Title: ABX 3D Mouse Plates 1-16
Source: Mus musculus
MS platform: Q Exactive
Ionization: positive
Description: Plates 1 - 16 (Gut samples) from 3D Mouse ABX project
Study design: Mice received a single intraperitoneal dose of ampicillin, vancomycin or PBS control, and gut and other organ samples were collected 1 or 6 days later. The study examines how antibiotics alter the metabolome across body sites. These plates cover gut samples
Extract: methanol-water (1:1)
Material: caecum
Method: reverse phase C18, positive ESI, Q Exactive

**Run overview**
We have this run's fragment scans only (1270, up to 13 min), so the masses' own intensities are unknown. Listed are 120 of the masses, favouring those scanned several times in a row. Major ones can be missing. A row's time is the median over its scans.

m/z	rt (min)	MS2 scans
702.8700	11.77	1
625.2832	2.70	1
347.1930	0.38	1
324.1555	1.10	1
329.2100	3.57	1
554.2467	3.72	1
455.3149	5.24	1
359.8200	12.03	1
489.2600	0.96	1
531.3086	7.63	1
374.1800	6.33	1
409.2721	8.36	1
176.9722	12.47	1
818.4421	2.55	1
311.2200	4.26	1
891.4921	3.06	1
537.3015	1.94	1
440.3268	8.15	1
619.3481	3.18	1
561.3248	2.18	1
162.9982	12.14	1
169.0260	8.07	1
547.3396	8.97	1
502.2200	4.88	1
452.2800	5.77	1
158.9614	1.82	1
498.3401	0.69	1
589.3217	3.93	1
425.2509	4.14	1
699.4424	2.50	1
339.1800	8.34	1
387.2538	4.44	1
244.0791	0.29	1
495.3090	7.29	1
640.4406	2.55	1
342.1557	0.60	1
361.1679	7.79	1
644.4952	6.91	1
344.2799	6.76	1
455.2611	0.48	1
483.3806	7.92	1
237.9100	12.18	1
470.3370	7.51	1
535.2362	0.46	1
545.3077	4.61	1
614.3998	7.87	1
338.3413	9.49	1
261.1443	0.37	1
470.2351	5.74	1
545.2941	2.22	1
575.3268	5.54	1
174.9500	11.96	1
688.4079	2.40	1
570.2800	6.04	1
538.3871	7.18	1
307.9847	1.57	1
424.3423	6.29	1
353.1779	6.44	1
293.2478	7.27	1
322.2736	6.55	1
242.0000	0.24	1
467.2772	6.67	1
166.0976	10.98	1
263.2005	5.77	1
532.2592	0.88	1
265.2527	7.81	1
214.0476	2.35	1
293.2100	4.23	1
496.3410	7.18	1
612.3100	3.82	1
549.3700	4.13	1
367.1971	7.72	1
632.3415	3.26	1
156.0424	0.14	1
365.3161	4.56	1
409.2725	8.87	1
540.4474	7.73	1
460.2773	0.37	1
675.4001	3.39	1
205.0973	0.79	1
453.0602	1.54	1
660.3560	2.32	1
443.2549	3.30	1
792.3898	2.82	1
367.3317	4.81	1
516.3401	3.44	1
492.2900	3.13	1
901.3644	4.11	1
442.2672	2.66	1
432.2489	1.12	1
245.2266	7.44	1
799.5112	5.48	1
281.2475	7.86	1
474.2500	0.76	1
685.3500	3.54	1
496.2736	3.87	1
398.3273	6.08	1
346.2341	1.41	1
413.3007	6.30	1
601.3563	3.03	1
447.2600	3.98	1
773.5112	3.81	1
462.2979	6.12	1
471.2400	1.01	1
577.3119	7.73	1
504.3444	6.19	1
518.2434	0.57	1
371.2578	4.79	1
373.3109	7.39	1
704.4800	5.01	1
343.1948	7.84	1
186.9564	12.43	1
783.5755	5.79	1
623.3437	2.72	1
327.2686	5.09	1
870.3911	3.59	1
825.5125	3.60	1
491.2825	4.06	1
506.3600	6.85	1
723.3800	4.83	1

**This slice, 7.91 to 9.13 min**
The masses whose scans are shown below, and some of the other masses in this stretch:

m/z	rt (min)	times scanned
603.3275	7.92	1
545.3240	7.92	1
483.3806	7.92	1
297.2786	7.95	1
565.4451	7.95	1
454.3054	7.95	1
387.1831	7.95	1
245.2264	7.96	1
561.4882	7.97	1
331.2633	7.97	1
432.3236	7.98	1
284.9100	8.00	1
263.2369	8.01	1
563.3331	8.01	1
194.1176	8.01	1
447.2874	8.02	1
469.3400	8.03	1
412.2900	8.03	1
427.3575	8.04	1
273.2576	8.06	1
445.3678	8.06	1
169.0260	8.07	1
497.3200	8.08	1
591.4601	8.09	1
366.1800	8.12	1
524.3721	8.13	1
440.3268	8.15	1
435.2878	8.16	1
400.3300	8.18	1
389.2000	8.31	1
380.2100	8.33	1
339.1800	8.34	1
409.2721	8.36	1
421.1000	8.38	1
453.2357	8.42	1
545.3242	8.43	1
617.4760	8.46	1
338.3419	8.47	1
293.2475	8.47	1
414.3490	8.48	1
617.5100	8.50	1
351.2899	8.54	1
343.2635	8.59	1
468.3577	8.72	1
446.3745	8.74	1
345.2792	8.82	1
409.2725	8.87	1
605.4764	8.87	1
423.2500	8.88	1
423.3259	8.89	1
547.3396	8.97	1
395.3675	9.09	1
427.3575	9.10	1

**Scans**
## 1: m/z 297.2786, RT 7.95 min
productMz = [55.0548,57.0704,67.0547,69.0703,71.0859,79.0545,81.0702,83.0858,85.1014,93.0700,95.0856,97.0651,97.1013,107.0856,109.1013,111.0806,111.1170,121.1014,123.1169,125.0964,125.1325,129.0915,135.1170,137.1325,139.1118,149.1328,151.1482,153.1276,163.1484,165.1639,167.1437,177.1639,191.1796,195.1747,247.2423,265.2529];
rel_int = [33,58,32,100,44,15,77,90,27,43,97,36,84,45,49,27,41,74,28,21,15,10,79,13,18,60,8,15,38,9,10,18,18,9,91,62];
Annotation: Tentatively the lipid FA 18:1 methyl ester (C19H36O2, [M+H]+).
Assigned peaks:
265.2529 C18H33O+
247.2423 C18H31+
195.1747 C13H23O+
167.1437 C11H19O+
165.1639 C12H21+
163.1484 C12H19+
153.1276 C10H17O+
151.1482 C11H19+
149.1328 C11H17+
139.1118 C9H15O+
137.1325 C10H17+
135.1170 C10H15+
129.0915 C7H13O2+
125.1325 C9H17+
125.0964 C8H13O+
123.1169 C9H15+
121.1014 C9H13+
111.1170 C8H15+
111.0806 C7H11O+
109.1013 C8H13+
107.0856 C8H11+
97.1013 C7H13+
97.0651 C6H9O+
95.0856 C7H11+
93.0700 C7H9+
85.1014 C6H13+
83.0858 C6H11+
81.0702 C6H9+
79.0545 C6H7+
71.0859 C5H11+
69.0703 C5H9+
67.0547 C5H7+
57.0704 C4H9+
55.0548 C4H7+

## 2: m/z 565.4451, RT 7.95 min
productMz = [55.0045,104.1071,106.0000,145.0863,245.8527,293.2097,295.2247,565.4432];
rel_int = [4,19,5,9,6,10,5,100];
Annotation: Tentative composition C32H62NaO6+. This scan alone may not settle the call.

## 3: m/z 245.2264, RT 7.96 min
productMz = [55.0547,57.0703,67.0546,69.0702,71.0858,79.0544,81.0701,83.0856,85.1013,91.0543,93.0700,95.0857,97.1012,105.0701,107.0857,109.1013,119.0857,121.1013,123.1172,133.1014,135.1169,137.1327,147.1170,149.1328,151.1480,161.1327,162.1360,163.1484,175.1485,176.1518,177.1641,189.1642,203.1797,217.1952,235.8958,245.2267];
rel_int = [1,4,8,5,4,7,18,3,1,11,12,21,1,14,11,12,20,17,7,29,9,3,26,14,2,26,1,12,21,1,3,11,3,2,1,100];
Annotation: The ion is C18H29+.
Assigned peaks:
245.2267 precursor
217.1952 C16H25+
203.1797 C15H23+
189.1642 C14H21+
177.1641 C13H21+
175.1485 C13H19+
163.1484 C12H19+
161.1327 C12H17+
151.1480 C11H19+
149.1328 C11H17+
147.1170 C11H15+
137.1327 C10H17+
135.1169 C10H15+
133.1014 C10H13+
123.1172 C9H15+
121.1013 C9H13+
119.0857 C9H11+
109.1013 C8H13+
107.0857 C8H11+
105.0701 C8H9+
95.0857 C7H11+
93.0700 C7H9+
91.0543 C7H7+
83.0856 C6H11+
81.0701 C6H9+
79.0544 C6H7+
71.0858 C5H11+
69.0702 C5H9+
67.0546 C5H7+
57.0703 C4H9+
55.0547 C4H7+

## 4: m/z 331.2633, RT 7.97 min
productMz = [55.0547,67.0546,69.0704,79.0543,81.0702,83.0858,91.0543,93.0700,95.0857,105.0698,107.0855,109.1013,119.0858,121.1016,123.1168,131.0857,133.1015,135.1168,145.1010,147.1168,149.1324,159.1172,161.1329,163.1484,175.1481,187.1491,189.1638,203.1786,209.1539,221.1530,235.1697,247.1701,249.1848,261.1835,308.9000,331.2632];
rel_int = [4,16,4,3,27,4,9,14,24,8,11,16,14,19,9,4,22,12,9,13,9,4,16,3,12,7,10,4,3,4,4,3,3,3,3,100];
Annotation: Tentatively the lipid FA 22:4;O (C22H36O3, [M+H-H2O]+).
Assigned peaks:
331.2632 precursor
249.1848 C16H25O2+
247.1701 C16H23O2+
235.1697 C15H23O2+
209.1539 C13H21O2+
189.1638 C14H21+
187.1491 C14H19+
175.1481 C13H19+
163.1484 C12H19+
161.1329 C12H17+
159.1172 C12H15+
149.1324 C11H17+
147.1168 C11H15+
145.1010 C11H13+
135.1168 C10H15+
133.1015 C10H13+
131.0857 C10H11+
123.1168 C9H15+
121.1016 C9H13+
119.0858 C9H11+
109.1013 C8H13+
107.0855 C8H11+
105.0698 C8H9+
95.0857 C7H11+
93.0700 C7H9+
91.0543 C7H7+
83.0858 C6H11+
81.0702 C6H9+
79.0543 C6H7+
69.0704 C5H9+
67.0546 C5H7+
55.0547 C4H7+

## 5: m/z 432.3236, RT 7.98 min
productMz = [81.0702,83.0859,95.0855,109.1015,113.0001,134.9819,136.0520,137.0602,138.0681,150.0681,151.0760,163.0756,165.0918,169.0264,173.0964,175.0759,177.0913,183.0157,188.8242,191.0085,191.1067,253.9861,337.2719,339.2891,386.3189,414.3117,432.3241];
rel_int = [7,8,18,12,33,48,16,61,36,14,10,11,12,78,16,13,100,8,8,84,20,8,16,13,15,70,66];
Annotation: Losses from the precursor: CH2O2 to 386.3189. Low-mass fragments fit 165.0918 C10H13O2+, 151.0760 C9H11O2+, 137.0602 C8H9O2+, 109.1015 C8H13+, 95.0855 C7H11+, 83.0859 C6H11+, 81.0702 C6H9+.

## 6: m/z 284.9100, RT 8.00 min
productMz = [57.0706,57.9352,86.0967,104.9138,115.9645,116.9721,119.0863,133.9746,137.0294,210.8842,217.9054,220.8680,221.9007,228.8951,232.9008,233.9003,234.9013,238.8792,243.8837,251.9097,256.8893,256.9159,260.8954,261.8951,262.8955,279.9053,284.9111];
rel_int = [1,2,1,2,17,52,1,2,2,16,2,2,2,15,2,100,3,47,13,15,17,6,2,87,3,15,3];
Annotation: Reads as inorganic or metal-containing ion.

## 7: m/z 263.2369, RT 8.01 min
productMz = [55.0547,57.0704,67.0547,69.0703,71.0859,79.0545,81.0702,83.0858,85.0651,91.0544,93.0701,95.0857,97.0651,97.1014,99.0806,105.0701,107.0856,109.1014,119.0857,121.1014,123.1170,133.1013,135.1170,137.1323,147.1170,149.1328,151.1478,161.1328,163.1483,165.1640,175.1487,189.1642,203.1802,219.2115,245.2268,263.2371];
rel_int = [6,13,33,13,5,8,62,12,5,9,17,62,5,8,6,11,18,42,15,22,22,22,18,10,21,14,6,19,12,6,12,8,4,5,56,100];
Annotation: The ion is C18H31O+.
Assigned peaks:
263.2371 precursor
245.2268 C18H29+
219.2115 C16H27+
203.1802 C15H23+
189.1642 C14H21+
175.1487 C13H19+
165.1640 C12H21+
163.1483 C12H19+
161.1328 C12H17+
151.1478 C11H19+
149.1328 C11H17+
147.1170 C11H15+
137.1323 C10H17+
135.1170 C10H15+
133.1013 C10H13+
123.1170 C9H15+
121.1014 C9H13+
119.0857 C9H11+
109.1014 C8H13+
107.0856 C8H11+
105.0701 C8H9+
99.0806 C6H11O+
97.1014 C7H13+
97.0651 C6H9O+
95.0857 C7H11+
93.0701 C7H9+
91.0544 C7H7+
85.0651 C5H9O+
83.0858 C6H11+
81.0702 C6H9+
79.0545 C6H7+
71.0859 C5H11+
69.0703 C5H9+
67.0547 C5H7+
57.0704 C4H9+
55.0547 C4H7+

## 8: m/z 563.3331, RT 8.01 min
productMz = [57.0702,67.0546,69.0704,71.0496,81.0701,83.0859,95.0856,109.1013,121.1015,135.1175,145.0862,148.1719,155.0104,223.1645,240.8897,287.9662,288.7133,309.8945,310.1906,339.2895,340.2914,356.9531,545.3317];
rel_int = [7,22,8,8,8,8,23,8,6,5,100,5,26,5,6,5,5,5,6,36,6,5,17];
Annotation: Tentative composition C28H52O9P+.
Assigned peaks:
339.2895 C21H39O3+
155.0104 C3H8O5P+
145.0862 C7H13O3+
135.1175 C10H15+
121.1015 C9H13+
109.1013 C8H13+
95.0856 C7H11+
83.0859 C6H11+
81.0701 C6H9+
71.0496 C4H7O+
69.0704 C5H9+
67.0546 C5H7+
57.0702 C4H9+

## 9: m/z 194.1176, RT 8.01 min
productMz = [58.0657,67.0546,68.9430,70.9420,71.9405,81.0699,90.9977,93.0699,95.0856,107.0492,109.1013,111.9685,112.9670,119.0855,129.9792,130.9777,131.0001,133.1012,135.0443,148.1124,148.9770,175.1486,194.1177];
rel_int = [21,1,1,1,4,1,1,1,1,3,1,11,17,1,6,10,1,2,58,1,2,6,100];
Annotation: C11H16NO2+; most likely C11H16NO2 as [M]+. No structure assigned.
Assigned peaks:
194.1177 precursor
135.0443 C8H7O2+
107.0492 C7H7O+
58.0657 C3H8N+
Ranked candidates for C11H16NO2 [M]+:
(4-carboxyphenyl)methyl-trimethylazanium, C[N+](C)(C)Cc1ccc(C(=O)O)cc1 (50%)
something else (50%)

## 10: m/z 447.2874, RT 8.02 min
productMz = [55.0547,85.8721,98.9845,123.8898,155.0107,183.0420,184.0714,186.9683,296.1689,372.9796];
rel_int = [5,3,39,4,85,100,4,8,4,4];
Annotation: Tentative composition C23H44O6P+. This ion alone may not settle the call.
Assigned peaks:
183.0420 C5H12O5P+
155.0107 C3H8O5P+
98.9845 H4O4P+
55.0547 C4H7+

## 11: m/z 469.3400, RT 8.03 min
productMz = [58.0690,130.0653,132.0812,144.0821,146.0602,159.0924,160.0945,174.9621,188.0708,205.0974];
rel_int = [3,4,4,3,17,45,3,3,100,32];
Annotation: The ion is C29H45N2O3+. Class: Carboxylic acids and derivatives.
Assigned peaks:
205.0974 C11H13N2O2+
188.0708 C11H10NO2+
159.0924 C10H11N2+
146.0602 C9H8NO+
130.0653 C9H8N+

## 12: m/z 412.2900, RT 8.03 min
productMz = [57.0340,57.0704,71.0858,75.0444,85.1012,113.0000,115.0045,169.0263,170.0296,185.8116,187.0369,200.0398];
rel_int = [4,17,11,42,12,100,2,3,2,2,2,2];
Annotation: Low-mass fragments fit 85.1012 C6H13+, 75.0444 C3H7O2+, 71.0858 C5H11+, 57.0704 C4H9+.

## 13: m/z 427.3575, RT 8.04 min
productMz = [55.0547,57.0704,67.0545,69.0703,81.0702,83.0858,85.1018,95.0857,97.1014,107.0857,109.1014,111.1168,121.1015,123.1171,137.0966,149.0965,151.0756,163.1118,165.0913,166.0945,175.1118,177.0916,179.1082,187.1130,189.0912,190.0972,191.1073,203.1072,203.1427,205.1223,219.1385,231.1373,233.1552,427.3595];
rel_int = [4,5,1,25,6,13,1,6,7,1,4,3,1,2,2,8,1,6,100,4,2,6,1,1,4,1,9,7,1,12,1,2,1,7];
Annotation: C29H47O2+; most likely C29H46O2 as [M+H]+. No structure assigned. Class: Prenol lipids.
Assigned peaks:
427.3595 precursor
205.1223 C13H17O2+
203.1072 C13H15O2+
191.1073 C12H15O2+
189.0912 C12H13O2+
177.0916 C11H13O2+
165.0913 C10H13O2+
163.1118 C11H15O+
149.0965 C10H13O+
97.1014 C7H13+
95.0857 C7H11+
83.0858 C6H11+
81.0702 C6H9+
69.0703 C5H9+
57.0704 C4H9+
55.0547 C4H7+
Ranked candidates for C29H46O2 [M+H]+:
CC(C)=CCCC(C)=CCCC(C)CCCC1(C)CCc2c(C)c(O)c(C)c(C)c2O1 (49%)
something else (51%)

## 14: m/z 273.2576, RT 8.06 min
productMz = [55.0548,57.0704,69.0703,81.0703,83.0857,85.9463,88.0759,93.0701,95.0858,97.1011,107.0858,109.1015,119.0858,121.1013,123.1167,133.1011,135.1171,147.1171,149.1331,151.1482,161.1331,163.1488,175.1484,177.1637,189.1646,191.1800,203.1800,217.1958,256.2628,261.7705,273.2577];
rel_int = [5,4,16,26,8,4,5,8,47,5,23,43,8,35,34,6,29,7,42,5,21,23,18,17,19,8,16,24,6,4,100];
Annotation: The ion is C20H33+.
Assigned peaks:
273.2577 precursor
217.1958 C16H25+
203.1800 C15H23+
191.1800 C14H23+
189.1646 C14H21+
177.1637 C13H21+
175.1484 C13H19+
163.1488 C12H19+
161.1331 C12H17+
151.1482 C11H19+
149.1331 C11H17+
147.1171 C11H15+
135.1171 C10H15+
133.1011 C10H13+
123.1167 C9H15+
121.1013 C9H13+
119.0858 C9H11+
109.1015 C8H13+
107.0858 C8H11+
97.1011 C7H13+
95.0858 C7H11+
93.0701 C7H9+
83.0857 C6H11+
81.0703 C6H9+
69.0703 C5H9+
57.0704 C4H9+
55.0548 C4H7+

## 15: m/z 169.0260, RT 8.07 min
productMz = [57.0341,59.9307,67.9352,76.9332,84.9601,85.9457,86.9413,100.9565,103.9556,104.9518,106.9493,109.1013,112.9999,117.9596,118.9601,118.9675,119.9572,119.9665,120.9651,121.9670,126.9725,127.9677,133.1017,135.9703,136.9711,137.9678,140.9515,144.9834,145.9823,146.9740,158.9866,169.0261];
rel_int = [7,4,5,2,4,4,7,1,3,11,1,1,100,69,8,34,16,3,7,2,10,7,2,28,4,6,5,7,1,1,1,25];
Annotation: The ion is C4H10O5P+. This scan alone may not settle the call. Some main peaks are unassigned, so the spectrum may be mixed.

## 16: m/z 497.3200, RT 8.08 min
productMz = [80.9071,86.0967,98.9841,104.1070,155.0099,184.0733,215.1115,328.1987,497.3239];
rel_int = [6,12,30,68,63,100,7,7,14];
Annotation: Low-mass fragments fit 104.1070 C5H14NO+, 86.0967 C5H12N+. Possible markers: 104.1070 (choline).

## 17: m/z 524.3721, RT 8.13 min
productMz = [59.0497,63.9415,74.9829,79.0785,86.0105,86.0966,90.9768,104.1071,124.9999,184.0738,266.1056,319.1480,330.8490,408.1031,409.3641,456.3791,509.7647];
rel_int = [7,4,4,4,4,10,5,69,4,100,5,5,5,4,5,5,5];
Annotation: Level 3: LPC 18:0 | C26H54NO7P | [M+H]+.
Assigned peaks:
184.0738 C5H15NO4P+
124.9999 C2H6O4P+
104.1071 C5H14NO+
86.0966 C5H12N+
59.0497 C3H7O+

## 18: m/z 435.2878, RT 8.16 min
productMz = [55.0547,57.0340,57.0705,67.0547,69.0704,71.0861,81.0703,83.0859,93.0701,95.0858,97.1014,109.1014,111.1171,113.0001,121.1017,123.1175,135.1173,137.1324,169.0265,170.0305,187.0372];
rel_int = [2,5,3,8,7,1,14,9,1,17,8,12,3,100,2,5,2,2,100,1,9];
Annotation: C22H44O6P+; most likely C22H43O6P as [M+H]+. No structure assigned.
Assigned peaks:
187.0372 C4H12O6P+
169.0265 C4H10O5P+
123.1175 C9H15+
113.0001 CH6O4P+
109.1014 C8H13+
97.1014 C7H13+
95.0858 C7H11+
83.0859 C6H11+
81.0703 C6H9+
69.0704 C5H9+
67.0547 C5H7+
57.0340 C3H5O+
Ranked candidates for C22H43O6P [M+H]+:
CCCCCCCCC=CCCCCCCC=COCC(O)COP(=O)(O)OC (in silico) (15%)
something else (85%)

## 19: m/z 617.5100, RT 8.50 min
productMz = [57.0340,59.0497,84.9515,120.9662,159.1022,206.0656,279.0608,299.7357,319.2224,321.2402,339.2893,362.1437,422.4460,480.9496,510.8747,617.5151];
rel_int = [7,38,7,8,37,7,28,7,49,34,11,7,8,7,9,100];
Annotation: Ranked ion formulas (unconfirmed): C34H69N2O7+, score 0.75. Assuming C34H69N2O7+: assigned ions: 339.2893 C21H39O3+, 321.2402 C15H33N2O5+, 319.2224 C15H31N2O5+, 206.0656 C7H12NO6+, 159.1022 C8H15O3+, 59.0497 C3H7O+, 57.0340 C3H5O+.

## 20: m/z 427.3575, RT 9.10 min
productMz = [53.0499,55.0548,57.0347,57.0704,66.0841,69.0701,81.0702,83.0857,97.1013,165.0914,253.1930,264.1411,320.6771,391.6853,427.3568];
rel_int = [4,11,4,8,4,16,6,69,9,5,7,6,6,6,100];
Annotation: C29H47O2+; most likely C29H46O2 as [M+H]+. No structure assigned. Class: Steroids and steroid derivatives.
Assigned peaks:
427.3568 precursor
165.0914 C10H13O2+
97.1013 C7H13+
83.0857 C6H11+
81.0702 C6H9+
69.0701 C5H9+
57.0704 C4H9+
55.0548 C4H7+
Ranked candidates for C29H46O2 [M+H]+:
7-Oxostigmasterol, CCC(C=CC(C)C1CCC2C3C(=O)C=C4CC(O)CCC4(C)C3CCC12C)C(C)C (23%)
6-Hydroxystigmasta-4,22-dien-3-one, CCC(C=CC(C)C1CCC2C3CC(O)C4=CC(=O)CCC4(C)C3CCC12C)C(C)C (17%)
CCC(C=CC(C)C1CCC2C3CC(=O)C4CC5OC5CC4(C)C3CCC12C)C(C)C (13%)
CCC(C=CC(C)C1CCC2C3CC=C4CC(O)CC(=O)C4(C)C3CCC12C)C(C)C (8%)
something else (39%)

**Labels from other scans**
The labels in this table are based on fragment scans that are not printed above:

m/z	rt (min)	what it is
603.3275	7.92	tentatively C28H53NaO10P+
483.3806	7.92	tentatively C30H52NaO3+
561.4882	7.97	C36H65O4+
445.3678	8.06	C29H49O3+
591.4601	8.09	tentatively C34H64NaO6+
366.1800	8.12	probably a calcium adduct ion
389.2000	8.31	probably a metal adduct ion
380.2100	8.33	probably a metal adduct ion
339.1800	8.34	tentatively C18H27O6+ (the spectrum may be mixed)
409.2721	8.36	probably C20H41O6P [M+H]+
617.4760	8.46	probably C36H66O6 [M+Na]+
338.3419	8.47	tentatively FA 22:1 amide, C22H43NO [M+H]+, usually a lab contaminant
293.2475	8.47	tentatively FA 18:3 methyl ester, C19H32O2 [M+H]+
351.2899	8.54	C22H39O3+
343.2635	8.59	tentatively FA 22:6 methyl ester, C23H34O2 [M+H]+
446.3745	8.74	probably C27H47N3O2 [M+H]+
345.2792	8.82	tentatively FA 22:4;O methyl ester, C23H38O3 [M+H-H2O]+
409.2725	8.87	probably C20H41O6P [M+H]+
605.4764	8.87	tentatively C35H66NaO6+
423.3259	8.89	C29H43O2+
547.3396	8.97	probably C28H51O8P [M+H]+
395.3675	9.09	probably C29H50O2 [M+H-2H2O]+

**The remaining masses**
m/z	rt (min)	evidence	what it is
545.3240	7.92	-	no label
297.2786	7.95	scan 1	tentatively FA 18:1 methyl ester, C19H36O2 [M+H]+
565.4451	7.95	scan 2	tentatively C32H62NaO6+
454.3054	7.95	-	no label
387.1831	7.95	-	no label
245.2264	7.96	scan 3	C18H29+
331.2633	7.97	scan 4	tentatively FA 22:4;O, C22H36O3 [M+H-H2O]+
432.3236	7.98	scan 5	no label
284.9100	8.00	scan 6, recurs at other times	probably an inorganic or metal-containing ion (perhaps background, or a peak's tail)
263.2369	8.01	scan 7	C18H31O+
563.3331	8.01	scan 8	tentatively C28H52O9P+
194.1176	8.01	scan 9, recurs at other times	probably C11H16NO2 [M]+ (perhaps background, or a peak's tail)
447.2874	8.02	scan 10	tentatively C23H44O6P+
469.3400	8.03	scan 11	C29H45N2O3+
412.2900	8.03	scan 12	no label
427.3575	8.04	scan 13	probably C29H46O2 [M+H]+
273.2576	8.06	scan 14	C20H33+
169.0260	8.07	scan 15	probably C4H10O5P+ (the spectrum may be mixed)
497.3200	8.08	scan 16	no label
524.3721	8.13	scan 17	LPC 18:0, C26H54NO7P [M+H]+
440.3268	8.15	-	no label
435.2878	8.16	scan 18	probably C22H43O6P [M+H]+
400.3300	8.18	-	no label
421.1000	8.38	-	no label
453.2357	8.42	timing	probably [M+2Na-H]+ of the molecule that gives 409.2721 (C20H41O6P)
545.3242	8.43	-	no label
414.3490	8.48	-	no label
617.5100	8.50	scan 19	no label
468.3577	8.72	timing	probably [M+Na]+ of the molecule that gives 446.3745 (C27H47N3O2)
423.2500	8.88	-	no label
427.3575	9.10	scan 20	probably C29H46O2 [M+H]+

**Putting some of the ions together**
- At 8.36 min, 2 masses probably come from one molecule, C20H41O6P: 409.2721 [M+H]+ and 453.2357 [M+2Na-H]+.
- At 8.74 min, 2 masses probably come from one molecule, C27H47N3O2: 446.3745 [M+H]+ and 468.3577 [M+Na]+.